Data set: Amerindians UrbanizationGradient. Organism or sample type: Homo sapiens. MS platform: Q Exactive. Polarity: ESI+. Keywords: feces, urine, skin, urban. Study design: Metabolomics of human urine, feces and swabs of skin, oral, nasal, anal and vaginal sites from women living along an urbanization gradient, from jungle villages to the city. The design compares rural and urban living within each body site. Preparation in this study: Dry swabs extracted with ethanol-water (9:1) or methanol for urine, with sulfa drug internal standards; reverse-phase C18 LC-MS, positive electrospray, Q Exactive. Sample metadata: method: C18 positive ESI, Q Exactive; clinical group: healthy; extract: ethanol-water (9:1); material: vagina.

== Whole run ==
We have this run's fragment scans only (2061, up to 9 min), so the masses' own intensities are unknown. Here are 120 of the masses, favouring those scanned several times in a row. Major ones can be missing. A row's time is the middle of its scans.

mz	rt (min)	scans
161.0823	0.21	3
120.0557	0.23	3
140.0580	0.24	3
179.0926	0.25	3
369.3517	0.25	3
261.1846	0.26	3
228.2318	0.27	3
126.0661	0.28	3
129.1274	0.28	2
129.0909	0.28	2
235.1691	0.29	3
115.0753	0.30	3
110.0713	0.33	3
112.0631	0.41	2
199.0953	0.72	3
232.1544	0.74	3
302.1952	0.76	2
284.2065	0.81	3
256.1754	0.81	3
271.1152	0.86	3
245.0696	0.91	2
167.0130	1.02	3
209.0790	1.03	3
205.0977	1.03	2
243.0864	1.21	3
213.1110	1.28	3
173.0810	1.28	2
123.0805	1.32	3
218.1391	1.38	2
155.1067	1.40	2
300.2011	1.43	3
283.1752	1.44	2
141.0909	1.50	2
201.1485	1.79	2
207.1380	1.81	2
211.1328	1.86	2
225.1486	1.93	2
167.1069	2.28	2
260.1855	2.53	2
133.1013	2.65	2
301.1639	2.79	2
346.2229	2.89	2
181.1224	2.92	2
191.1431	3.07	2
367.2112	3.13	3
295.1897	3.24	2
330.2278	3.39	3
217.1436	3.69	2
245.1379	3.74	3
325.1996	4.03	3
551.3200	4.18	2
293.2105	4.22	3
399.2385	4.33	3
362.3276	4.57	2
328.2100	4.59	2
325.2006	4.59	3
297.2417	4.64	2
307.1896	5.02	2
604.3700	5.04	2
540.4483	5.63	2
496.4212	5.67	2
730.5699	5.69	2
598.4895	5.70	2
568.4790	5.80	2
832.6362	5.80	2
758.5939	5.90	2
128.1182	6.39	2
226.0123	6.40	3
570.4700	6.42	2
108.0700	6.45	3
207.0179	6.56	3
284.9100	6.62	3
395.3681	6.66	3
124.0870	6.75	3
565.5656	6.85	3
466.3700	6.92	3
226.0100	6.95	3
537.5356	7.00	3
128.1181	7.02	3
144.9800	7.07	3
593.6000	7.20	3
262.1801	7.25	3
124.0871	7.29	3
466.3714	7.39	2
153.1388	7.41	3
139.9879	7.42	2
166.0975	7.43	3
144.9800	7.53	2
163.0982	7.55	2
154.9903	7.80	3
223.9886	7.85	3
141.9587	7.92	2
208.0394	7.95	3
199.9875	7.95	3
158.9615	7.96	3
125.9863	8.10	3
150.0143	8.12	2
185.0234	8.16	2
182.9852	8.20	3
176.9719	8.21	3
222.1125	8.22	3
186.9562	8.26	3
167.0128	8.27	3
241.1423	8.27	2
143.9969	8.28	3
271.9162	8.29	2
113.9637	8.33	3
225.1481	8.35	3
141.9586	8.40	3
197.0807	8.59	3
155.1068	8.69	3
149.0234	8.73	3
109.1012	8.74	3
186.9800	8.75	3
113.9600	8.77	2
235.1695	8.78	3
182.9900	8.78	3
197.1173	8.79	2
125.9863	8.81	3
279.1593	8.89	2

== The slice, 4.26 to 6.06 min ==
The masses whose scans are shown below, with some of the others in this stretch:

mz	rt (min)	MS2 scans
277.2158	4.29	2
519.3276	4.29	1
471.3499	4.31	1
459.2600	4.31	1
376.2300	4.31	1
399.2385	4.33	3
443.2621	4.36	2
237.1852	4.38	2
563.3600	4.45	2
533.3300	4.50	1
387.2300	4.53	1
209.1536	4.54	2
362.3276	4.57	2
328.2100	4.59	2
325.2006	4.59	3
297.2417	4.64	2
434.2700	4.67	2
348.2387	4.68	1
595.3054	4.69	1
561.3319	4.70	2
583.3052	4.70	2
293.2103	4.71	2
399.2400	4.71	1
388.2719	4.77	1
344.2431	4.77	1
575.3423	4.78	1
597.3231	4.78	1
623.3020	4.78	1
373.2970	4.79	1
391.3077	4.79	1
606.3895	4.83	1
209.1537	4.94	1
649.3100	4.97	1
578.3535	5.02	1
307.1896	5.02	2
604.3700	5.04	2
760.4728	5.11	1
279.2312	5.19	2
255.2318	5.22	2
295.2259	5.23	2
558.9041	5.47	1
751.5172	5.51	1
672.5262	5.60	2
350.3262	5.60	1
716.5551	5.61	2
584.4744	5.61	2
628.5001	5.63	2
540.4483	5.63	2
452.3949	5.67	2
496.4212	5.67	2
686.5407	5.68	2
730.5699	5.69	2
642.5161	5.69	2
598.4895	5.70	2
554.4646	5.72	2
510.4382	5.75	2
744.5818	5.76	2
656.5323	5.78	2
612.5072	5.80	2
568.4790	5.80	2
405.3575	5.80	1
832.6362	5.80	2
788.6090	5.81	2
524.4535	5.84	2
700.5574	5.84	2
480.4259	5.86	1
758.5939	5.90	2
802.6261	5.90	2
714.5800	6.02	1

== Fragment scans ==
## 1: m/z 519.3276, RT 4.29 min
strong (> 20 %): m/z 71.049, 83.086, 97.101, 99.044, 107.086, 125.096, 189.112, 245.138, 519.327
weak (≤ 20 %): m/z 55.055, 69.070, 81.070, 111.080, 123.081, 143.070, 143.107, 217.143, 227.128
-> Best ion formula, uncertain: C25H47N2O9+. This ion alone may not settle the call. (p = 0.57).
Fragment ions: 55.055 C4H7+; 69.070 C5H9+; 71.049 C4H7O+; 81.070 C6H9+; 83.086 C6H11+; 97.101 C7H13+; 99.044 C5H7O2+; 107.086 C8H11+; 111.080 C7H11O+; 143.070 C7H11O3+; 143.107 C8H15O2+; 189.112 C9H17O4+; 217.143 C11H21O4+; 227.128 C12H19O4+; 245.138 C12H21O5+; 519.327 precursor

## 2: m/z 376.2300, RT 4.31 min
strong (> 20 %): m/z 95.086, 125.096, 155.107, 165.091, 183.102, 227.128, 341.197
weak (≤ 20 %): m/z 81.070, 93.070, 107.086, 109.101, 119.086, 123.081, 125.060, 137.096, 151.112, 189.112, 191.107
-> Low-mass fragments fit 155.107 C9H15O2+, 151.112 C10H15O+, 137.096 C9H13O+, 125.060 C7H9O2+, 119.086 C9H11+, 109.101 C8H13+, 107.086 C8H11+, 95.086 C7H11+, 93.070 C7H9+, 81.070 C6H9+.

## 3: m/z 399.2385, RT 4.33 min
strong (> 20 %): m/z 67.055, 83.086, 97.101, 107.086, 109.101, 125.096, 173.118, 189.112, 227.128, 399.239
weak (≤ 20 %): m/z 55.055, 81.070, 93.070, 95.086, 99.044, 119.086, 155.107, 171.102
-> C21H35O7+; most likely C21H34O7 as [M+H]+. No structure assigned. (p = 0.87).
Fragment ions: 55.055 C4H7+; 67.055 C5H7+; 81.070 C6H9+; 83.086 C6H11+; 93.070 C7H9+; 95.086 C7H11+; 97.101 C7H13+; 99.044 C5H7O2+; 107.086 C8H11+; 109.101 C8H13+; 119.086 C9H11+; 155.107 C9H15O2+; 171.102 C9H15O3+; 173.118 C9H17O3+; 189.112 C9H17O4+; 227.128 C12H19O4+; 399.239 precursor

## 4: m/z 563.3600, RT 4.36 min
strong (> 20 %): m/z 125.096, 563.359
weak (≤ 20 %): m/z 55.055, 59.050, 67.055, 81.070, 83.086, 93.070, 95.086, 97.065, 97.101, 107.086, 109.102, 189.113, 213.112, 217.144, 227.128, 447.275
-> Ranked ion formulas (unconfirmed): C32H51O8+ 0.28. Low-mass fragments fit 109.102 C8H13+, 107.086 C8H11+, 97.101 C7H13+, 97.065 C6H9O+, 95.086 C7H11+, 93.070 C7H9+, 83.086 C6H11+, 81.070 C6H9+, 67.055 C5H7+, 59.050 C3H7O+, 55.055 C4H7+.

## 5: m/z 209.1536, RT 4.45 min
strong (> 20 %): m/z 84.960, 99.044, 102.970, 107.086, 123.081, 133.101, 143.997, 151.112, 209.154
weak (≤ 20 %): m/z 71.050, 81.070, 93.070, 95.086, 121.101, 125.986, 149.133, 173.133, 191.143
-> C13H21O2+; most likely C13H20O2 as [M+H]+. No structure assigned. (p = 0.81).
Chance of each structure for C13H20O2 [M+H]+: CC(=O)C=CC12OC1(C)CCCC2(C)C (0.10); CC(=O)C=CC1C(C)=CC(O)CC1(C)C (0.06); none of these (0.84)
Fragment ions: 71.050 C4H7O+; 81.070 C6H9+; 93.070 C7H9+; 95.086 C7H11+; 99.044 C5H7O2+; 107.086 C8H11+; 133.101 C10H13+; 149.133 C11H17+; 151.112 C10H15O+; 173.133 C13H17+; 191.143 C13H19O+; 209.154 precursor

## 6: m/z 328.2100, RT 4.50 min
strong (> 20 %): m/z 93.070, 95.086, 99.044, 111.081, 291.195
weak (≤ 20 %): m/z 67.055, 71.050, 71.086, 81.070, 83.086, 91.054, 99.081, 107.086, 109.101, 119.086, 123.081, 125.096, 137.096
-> Low-mass fragments fit 119.086 C9H11+, 111.081 C7H11O+, 109.101 C8H13+, 107.086 C8H11+, 99.081 C6H11O+, 99.044 C5H7O2+, 95.086 C7H11+, 93.070 C7H9+, 91.054 C7H7+, 83.086 C6H11+, 81.070 C6H9+, 71.086 C5H11+, 71.050 C4H7O+, 67.055 C5H7+.

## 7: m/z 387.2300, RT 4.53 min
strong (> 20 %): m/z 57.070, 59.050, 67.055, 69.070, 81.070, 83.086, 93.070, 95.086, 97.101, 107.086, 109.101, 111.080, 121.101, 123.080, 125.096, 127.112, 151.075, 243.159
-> Ranked ion formulas (unconfirmed): C20H36O5P+ 0.15. Low-mass fragments fit 127.112 C8H15O+, 111.080 C7H11O+, 109.101 C8H13+, 107.086 C8H11+, 97.101 C7H13+, 95.086 C7H11+, 93.070 C7H9+, 83.086 C6H11+, 81.070 C6H9+, 69.070 C5H9+, 67.055 C5H7+, 59.050 C3H7O+, 57.070 C4H9+.

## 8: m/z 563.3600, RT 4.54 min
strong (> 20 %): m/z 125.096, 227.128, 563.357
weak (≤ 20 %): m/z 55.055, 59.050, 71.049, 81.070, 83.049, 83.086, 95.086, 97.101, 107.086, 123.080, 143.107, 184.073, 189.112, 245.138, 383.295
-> Ranked ion formulas (unconfirmed): C32H51O8+ 0.30. Low-mass fragments fit 143.107 C8H15O2+, 107.086 C8H11+, 97.101 C7H13+, 95.086 C7H11+, 83.086 C6H11+, 83.049 C5H7O+, 81.070 C6H9+, 71.049 C4H7O+, 59.050 C3H7O+, 55.055 C4H7+.

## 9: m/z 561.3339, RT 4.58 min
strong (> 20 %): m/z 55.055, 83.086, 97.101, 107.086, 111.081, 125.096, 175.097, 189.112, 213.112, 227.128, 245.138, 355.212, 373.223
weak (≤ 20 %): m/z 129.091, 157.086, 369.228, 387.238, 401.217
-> Low-mass fragments fit 157.086 C8H13O3+, 129.091 C7H13O2+, 111.081 C7H11O+, 107.086 C8H11+, 97.101 C7H13+, 83.086 C6H11+, 55.055 C4H7+.

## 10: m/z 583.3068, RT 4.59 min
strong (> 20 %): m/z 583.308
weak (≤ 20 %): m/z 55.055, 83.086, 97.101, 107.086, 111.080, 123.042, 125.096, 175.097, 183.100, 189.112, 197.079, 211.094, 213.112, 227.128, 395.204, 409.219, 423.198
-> Best ion formula, uncertain: C28H48NaO11+. (p = 0.57).
Fragment ions: 55.055 C4H7+; 83.086 C6H11+; 97.101 C7H13+; 107.086 C8H11+; 111.080 C7H11O+; 123.042 C5H8NaO2+; 175.097 C8H15O4+; 183.100 C8H16NaO3+; 189.112 C9H17O4+; 197.079 C8H14NaO4+; 211.094 C9H16NaO4+; 213.112 C11H17O4+; 227.128 C12H19O4+; 395.204 C19H32NaO7+; 409.219 C20H34NaO7+; 423.198 C20H32NaO8+; 583.308 precursor

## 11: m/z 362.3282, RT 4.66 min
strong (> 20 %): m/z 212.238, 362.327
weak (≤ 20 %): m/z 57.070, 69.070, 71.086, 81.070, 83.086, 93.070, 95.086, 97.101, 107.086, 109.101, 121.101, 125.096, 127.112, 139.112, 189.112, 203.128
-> C20H44NO4+; most likely C20H43NO4 as [M+H]+. No structure assigned. A better scan would help confirm this. (p = 0.77).
Chance of each structure for C20H43NO4 [M+H]+: CCCCCCCCCCCCN(CCO)CCOCCOCCO (in silico) (0.11); CCCCCCCCCCCCN(CCOCCO)CCOCCO (0.04); none of these (0.85)
Fragment ions: 57.070 C4H9+; 69.070 C5H9+; 71.086 C5H11+; 81.070 C6H9+; 83.086 C6H11+; 93.070 C7H9+; 95.086 C7H11+; 97.101 C7H13+; 107.086 C8H11+; 109.101 C8H13+; 127.112 C8H15O+; 139.112 C9H15O+; 189.112 C9H17O4+; 212.238 C14H30N+; 362.327 precursor

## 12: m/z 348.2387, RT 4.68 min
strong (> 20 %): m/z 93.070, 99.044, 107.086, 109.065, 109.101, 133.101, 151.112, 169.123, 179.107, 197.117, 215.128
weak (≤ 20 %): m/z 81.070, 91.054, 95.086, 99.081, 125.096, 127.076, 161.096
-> C17H34NO6+; most likely C17H30O6 as [M+NH4]+. No structure assigned. A better scan would help confirm this. (p = 0.75).
Fragment ions: 81.070 C6H9+; 91.054 C7H7+; 93.070 C7H9+; 95.086 C7H11+; 99.044 C5H7O2+; 99.081 C6H11O+; 107.086 C8H11+; 109.065 C7H9O+; 109.101 C8H13+; 127.076 C7H11O2+; 133.101 C10H13+; 151.112 C10H15O+; 161.096 C11H13O+; 169.123 C10H17O2+; 179.107 C11H15O2+; 215.128 C11H19O4+

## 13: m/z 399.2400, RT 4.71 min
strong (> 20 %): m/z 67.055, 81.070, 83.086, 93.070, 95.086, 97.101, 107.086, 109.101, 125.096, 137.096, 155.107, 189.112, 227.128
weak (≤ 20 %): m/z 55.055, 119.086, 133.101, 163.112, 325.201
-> C21H35O7+; most likely C21H34O7 as [M+H]+. No structure assigned. (p = 0.86).
Fragment ions: 55.055 C4H7+; 67.055 C5H7+; 81.070 C6H9+; 83.086 C6H11+; 93.070 C7H9+; 95.086 C7H11+; 97.101 C7H13+; 107.086 C8H11+; 109.101 C8H13+; 119.086 C9H11+; 133.101 C10H13+; 137.096 C9H13O+; 155.107 C9H15O2+; 163.112 C11H15O+; 189.112 C9H17O4+; 227.128 C12H19O4+; 325.201 C18H29O5+

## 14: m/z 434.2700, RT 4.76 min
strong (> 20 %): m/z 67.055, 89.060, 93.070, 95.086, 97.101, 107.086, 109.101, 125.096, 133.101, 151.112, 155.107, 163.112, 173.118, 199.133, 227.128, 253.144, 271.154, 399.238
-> Low-mass fragments fit 173.118 C9H17O3+, 163.112 C11H15O+, 155.107 C9H15O2+, 151.112 C10H15O+, 133.101 C10H13+, 109.101 C8H13+, 107.086 C8H11+, 97.101 C7H13+, 95.086 C7H11+, 93.070 C7H9+, 89.060 C4H9O2+, 67.055 C5H7+. Often a marker: 89.060 (polyethylene glycol unit); isomers are possible.

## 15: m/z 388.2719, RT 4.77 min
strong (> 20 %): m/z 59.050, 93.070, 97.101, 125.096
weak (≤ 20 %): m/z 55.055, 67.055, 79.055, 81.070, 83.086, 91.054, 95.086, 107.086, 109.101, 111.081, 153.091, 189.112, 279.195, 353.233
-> C20H38NO6+; most likely C20H34O6 as [M+NH4]+. No structure assigned. (p = 0.84).
Fragment ions: 55.055 C4H7+; 59.050 C3H7O+; 67.055 C5H7+; 79.055 C6H7+; 81.070 C6H9+; 83.086 C6H11+; 91.054 C7H7+; 93.070 C7H9+; 95.086 C7H11+; 97.101 C7H13+; 107.086 C8H11+; 109.101 C8H13+; 111.081 C7H11O+; 153.091 C9H13O2+; 189.112 C9H17O4+; 279.195 C17H27O3+; 353.233 C20H33O5+

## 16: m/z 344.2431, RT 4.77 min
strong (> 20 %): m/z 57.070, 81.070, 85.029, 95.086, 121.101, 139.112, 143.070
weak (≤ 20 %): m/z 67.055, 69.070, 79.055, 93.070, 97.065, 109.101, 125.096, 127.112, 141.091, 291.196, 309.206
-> C18H34NO5+; most likely C18H30O5 as [M+NH4]+. No structure assigned. (p = 0.81).
Fragment ions: 57.070 C4H9+; 67.055 C5H7+; 69.070 C5H9+; 79.055 C6H7+; 81.070 C6H9+; 85.029 C4H5O2+; 93.070 C7H9+; 95.086 C7H11+; 97.065 C6H9O+; 109.101 C8H13+; 127.112 C8H15O+; 139.112 C9H15O+; 141.091 C8H13O2+; 143.070 C7H11O3+; 291.196 C18H27O3+; 309.206 C18H29O4+

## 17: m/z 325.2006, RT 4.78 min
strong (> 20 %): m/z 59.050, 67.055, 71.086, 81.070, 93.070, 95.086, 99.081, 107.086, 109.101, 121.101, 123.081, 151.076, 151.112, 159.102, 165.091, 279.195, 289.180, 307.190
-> Ion formula C18H29O5+; adduct and structure open. A better scan would help confirm this. (p = 0.91).
Fragment ions: 59.050 C3H7O+; 67.055 C5H7+; 71.086 C5H11+; 81.070 C6H9+; 93.070 C7H9+; 95.086 C7H11+; 99.081 C6H11O+; 107.086 C8H11+; 109.101 C8H13+; 151.076 C9H11O2+; 151.112 C10H15O+; 159.102 C8H15O3+; 165.091 C10H13O2+; 279.195 C17H27O3+; 289.180 C18H25O3+; 307.190 C18H27O4+

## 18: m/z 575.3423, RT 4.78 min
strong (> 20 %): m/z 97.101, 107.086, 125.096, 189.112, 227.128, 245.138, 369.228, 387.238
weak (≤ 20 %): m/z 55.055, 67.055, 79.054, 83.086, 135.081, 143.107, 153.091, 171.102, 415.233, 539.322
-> Best ion formula, uncertain: C29H51O11+.
Fragment ions: 55.055 C4H7+; 67.055 C5H7+; 79.054 C6H7+; 83.086 C6H11+; 97.101 C7H13+; 107.086 C8H11+; 143.107 C8H15O2+; 153.091 C9H13O2+; 171.102 C9H15O3+; 189.112 C9H17O4+; 227.128 C12H19O4+; 245.138 C12H21O5+; 369.228 C20H33O6+; 387.238 C20H35O7+; 415.233 C21H35O8+; 539.322 C29H47O9+

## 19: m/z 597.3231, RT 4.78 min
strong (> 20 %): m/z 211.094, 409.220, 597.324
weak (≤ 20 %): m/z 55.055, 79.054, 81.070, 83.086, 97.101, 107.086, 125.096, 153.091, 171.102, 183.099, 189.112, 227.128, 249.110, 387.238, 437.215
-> Best ion formula, uncertain: C29H50NaO11+.
Fragment ions: 55.055 C4H7+; 79.054 C6H7+; 81.070 C6H9+; 83.086 C6H11+; 97.101 C7H13+; 107.086 C8H11+; 153.091 C9H13O2+; 171.102 C9H15O3+; 183.099 C8H16NaO3+; 189.112 C9H17O4+; 211.094 C9H16NaO4+; 227.128 C12H19O4+; 249.110 C12H18NaO4+; 387.238 C20H35O7+; 409.220 C20H34NaO7+; 437.215 C21H34NaO8+; 597.324 precursor

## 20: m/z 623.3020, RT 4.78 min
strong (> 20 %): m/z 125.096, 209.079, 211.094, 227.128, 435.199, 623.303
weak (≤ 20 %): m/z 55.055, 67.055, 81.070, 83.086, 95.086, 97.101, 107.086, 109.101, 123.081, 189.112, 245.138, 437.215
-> Best ion formula, uncertain: C30H48NaO12+. (p = 0.58).
Fragment ions: 55.055 C4H7+; 67.055 C5H7+; 81.070 C6H9+; 83.086 C6H11+; 95.086 C7H11+; 97.101 C7H13+; 107.086 C8H11+; 109.101 C8H13+; 189.112 C9H17O4+; 209.079 C9H14NaO4+; 211.094 C9H16NaO4+; 227.128 C12H19O4+; 245.138 C12H21O5+; 435.199 C21H32NaO8+; 437.215 C21H34NaO8+; 623.303 precursor

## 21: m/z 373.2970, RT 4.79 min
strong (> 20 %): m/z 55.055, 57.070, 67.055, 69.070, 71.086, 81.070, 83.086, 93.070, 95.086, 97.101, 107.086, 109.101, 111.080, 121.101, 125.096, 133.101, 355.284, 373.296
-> Tentatively the lipid MG 18:1;O (C21H40O5, [M+H]+). (p = 0.56).
Fragment ions: 55.055 C4H7+; 57.070 C4H9+; 67.055 C5H7+; 69.070 C5H9+; 71.086 C5H11+; 81.070 C6H9+; 83.086 C6H11+; 93.070 C7H9+; 95.086 C7H11+; 97.101 C7H13+; 107.086 C8H11+; 109.101 C8H13+; 111.080 C7H11O+; 133.101 C10H13+; 355.284 C21H39O4+; 373.296 precursor

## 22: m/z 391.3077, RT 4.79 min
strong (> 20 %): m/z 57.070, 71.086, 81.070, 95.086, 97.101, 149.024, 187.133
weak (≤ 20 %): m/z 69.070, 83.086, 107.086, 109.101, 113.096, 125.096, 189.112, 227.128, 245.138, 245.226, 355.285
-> C21H43O6+; most likely C21H42O6 as [M+H]+. No structure assigned. A better scan would help confirm this. (p = 0.72).
Fragment ions: 57.070 C4H9+; 69.070 C5H9+; 71.086 C5H11+; 81.070 C6H9+; 83.086 C6H11+; 95.086 C7H11+; 97.101 C7H13+; 107.086 C8H11+; 109.101 C8H13+; 113.096 C7H13O+; 187.133 C10H19O3+; 189.112 C9H17O4+; 245.226 C18H29+; 355.285 C21H39O4+

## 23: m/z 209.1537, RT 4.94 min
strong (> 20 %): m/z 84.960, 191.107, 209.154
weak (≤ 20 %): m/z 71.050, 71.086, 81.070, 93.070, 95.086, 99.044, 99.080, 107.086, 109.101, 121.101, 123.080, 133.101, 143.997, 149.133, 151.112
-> C13H21O2+; most likely C13H20O2 as [M+H]+. No structure assigned. (p = 0.79).
Chance of each structure for C13H20O2 [M+H]+: CC(=O)C=CC12OC1(C)CCCC2(C)C (0.10); CC(=O)C=CC1C(C)=CC(O)CC1(C)C (0.06); none of these (0.84)
Fragment ions: 71.050 C4H7O+; 71.086 C5H11+; 81.070 C6H9+; 93.070 C7H9+; 95.086 C7H11+; 99.044 C5H7O2+; 99.080 C6H11O+; 107.086 C8H11+; 109.101 C8H13+; 133.101 C10H13+; 149.133 C11H17+; 151.112 C10H15O+; 209.154 precursor

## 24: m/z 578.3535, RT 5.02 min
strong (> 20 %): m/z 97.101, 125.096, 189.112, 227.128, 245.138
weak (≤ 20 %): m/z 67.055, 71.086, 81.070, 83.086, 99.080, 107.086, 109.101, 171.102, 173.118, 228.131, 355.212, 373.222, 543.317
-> Best ion formula, uncertain: C28H52NO11+. (p = 0.57).
Fragment ions: 67.055 C5H7+; 71.086 C5H11+; 81.070 C6H9+; 83.086 C6H11+; 97.101 C7H13+; 99.080 C6H11O+; 107.086 C8H11+; 109.101 C8H13+; 171.102 C9H15O3+; 173.118 C9H17O3+; 189.112 C9H17O4+; 227.128 C12H19O4+; 245.138 C12H21O5+; 355.212 C19H31O6+; 373.222 C19H33O7+; 543.317 C28H47O10+

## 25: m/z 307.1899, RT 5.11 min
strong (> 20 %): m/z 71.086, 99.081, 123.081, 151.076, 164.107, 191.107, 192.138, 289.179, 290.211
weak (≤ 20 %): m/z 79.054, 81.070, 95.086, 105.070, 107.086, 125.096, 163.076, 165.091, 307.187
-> Ion formula C18H27O4+; adduct and structure open. A better scan would help confirm this. (p = 0.90).
Fragment ions: 71.086 C5H11+; 79.054 C6H7+; 81.070 C6H9+; 95.086 C7H11+; 99.081 C6H11O+; 105.070 C8H9+; 107.086 C8H11+; 151.076 C9H11O2+; 163.076 C10H11O2+; 165.091 C10H13O2+; 191.107 C12H15O2+; 289.179 C18H25O3+

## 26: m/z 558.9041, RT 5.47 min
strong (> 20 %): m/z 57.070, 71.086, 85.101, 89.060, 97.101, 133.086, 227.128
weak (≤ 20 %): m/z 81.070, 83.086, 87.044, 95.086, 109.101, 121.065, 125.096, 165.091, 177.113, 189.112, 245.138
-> Low-mass fragments fit 133.086 C6H13O3+, 121.065 C8H9O+, 109.101 C8H13+, 97.101 C7H13+, 95.086 C7H11+, 89.060 C4H9O2+, 87.044 C4H7O2+, 85.101 C6H13+, 83.086 C6H11+, 81.070 C6H9+, 71.086 C5H11+, 57.070 C4H9+. Often a marker: 133.086 (polyethylene glycol unit), 89.060 (polyethylene glycol unit); isomers are possible.

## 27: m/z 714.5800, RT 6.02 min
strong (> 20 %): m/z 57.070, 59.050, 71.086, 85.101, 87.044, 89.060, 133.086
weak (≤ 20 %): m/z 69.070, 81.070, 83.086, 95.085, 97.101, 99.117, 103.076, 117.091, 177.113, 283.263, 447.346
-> Low-mass fragments fit 133.086 C6H13O3+, 117.091 C6H13O2+, 103.076 C5H11O2+, 99.117 C7H15+, 97.101 C7H13+, 95.085 C7H11+, 89.060 C4H9O2+, 87.044 C4H7O2+, 85.101 C6H13+, 83.086 C6H11+, 81.070 C6H9+, 71.086 C5H11+, 69.070 C5H9+, 59.050 C3H7O+, 57.070 C4H9+. Often a marker: 133.086 (polyethylene glycol unit), 89.060 (polyethylene glycol unit); isomers are possible.

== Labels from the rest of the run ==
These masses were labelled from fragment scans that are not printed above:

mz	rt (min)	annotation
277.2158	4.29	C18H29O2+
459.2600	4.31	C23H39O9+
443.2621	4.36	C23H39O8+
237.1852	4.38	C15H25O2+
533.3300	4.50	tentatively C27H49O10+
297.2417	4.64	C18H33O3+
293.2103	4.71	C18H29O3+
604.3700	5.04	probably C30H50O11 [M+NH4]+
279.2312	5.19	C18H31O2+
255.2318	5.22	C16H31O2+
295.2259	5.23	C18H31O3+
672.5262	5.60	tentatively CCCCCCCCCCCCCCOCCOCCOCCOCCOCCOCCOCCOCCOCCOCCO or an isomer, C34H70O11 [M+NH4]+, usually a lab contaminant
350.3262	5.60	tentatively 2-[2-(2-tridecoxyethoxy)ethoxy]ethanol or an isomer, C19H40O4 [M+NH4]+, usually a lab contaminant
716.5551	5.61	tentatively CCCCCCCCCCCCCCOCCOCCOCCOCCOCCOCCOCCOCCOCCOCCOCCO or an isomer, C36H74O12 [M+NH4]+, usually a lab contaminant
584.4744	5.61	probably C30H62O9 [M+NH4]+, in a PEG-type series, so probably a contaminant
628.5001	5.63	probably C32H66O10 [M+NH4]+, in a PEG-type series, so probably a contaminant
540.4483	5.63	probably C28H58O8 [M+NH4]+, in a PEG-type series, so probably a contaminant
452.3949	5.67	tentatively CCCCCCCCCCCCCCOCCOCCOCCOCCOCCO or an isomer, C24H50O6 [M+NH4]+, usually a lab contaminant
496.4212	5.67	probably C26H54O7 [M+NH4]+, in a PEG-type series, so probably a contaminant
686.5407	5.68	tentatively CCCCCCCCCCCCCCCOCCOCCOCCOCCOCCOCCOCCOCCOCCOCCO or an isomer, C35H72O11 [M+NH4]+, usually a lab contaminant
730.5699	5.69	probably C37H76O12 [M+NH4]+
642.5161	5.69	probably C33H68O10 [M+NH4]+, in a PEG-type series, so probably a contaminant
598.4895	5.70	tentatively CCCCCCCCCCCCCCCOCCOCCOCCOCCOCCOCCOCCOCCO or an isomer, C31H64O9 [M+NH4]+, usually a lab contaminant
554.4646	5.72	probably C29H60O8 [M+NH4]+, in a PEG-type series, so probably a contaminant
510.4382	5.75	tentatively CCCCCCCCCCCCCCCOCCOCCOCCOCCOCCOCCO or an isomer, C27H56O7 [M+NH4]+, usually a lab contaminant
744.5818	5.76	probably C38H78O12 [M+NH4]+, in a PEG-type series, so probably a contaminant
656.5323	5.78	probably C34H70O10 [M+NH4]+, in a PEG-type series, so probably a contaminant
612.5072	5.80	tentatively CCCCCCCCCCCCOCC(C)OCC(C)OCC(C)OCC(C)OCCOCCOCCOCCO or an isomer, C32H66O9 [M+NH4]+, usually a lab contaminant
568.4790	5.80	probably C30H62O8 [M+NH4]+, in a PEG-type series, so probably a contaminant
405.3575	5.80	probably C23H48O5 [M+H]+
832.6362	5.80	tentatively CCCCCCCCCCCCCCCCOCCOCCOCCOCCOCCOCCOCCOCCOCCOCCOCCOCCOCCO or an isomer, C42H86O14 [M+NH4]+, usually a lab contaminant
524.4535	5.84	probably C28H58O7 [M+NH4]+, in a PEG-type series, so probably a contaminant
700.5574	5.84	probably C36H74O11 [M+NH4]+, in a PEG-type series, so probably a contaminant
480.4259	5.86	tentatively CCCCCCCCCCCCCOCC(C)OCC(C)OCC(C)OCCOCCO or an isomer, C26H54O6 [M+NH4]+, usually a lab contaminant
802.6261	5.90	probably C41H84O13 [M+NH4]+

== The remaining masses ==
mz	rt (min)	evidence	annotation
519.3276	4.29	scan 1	tentatively C25H47N2O9+
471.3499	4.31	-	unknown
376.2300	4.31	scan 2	unknown
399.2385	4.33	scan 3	probably C21H34O7 [M+H]+
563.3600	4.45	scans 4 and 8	unknown
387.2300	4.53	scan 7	unknown
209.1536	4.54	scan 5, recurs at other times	probably C13H20O2 [M+H]+ (perhaps background, or a peak's tail)
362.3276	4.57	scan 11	probably C20H43NO4 [M+H]+
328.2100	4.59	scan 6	unknown
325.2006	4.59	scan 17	probably C18H29O5+
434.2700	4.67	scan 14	unknown
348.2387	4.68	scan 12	probably C17H30O6 [M+NH4]+
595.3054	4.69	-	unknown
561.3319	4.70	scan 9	unknown
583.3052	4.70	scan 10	tentatively C28H48NaO11+
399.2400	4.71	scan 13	probably C21H34O7 [M+H]+
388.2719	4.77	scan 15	probably C20H34O6 [M+NH4]+
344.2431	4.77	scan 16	probably C18H30O5 [M+NH4]+
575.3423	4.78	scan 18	tentatively C29H51O11+
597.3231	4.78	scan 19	tentatively C29H50NaO11+
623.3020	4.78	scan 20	tentatively C30H48NaO12+
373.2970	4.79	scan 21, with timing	tentatively MG 18:1;O, C21H40O5 [M+H]+, though it may just be [M+H-H2O]+ of the molecule that gives 391.3077 (C21H42O6)
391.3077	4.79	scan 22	probably C21H42O6 [M+H]+
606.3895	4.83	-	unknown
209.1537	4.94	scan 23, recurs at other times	probably C13H20O2 [M+H]+ (perhaps background, or a peak's tail)
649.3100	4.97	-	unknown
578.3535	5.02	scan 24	tentatively C28H52NO11+
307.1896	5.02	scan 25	probably C18H27O4+
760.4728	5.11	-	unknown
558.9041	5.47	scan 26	unknown
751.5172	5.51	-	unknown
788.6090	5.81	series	likely an ethoxylated polymer, one of a series with steps of C2H4O
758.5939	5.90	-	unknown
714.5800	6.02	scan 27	unknown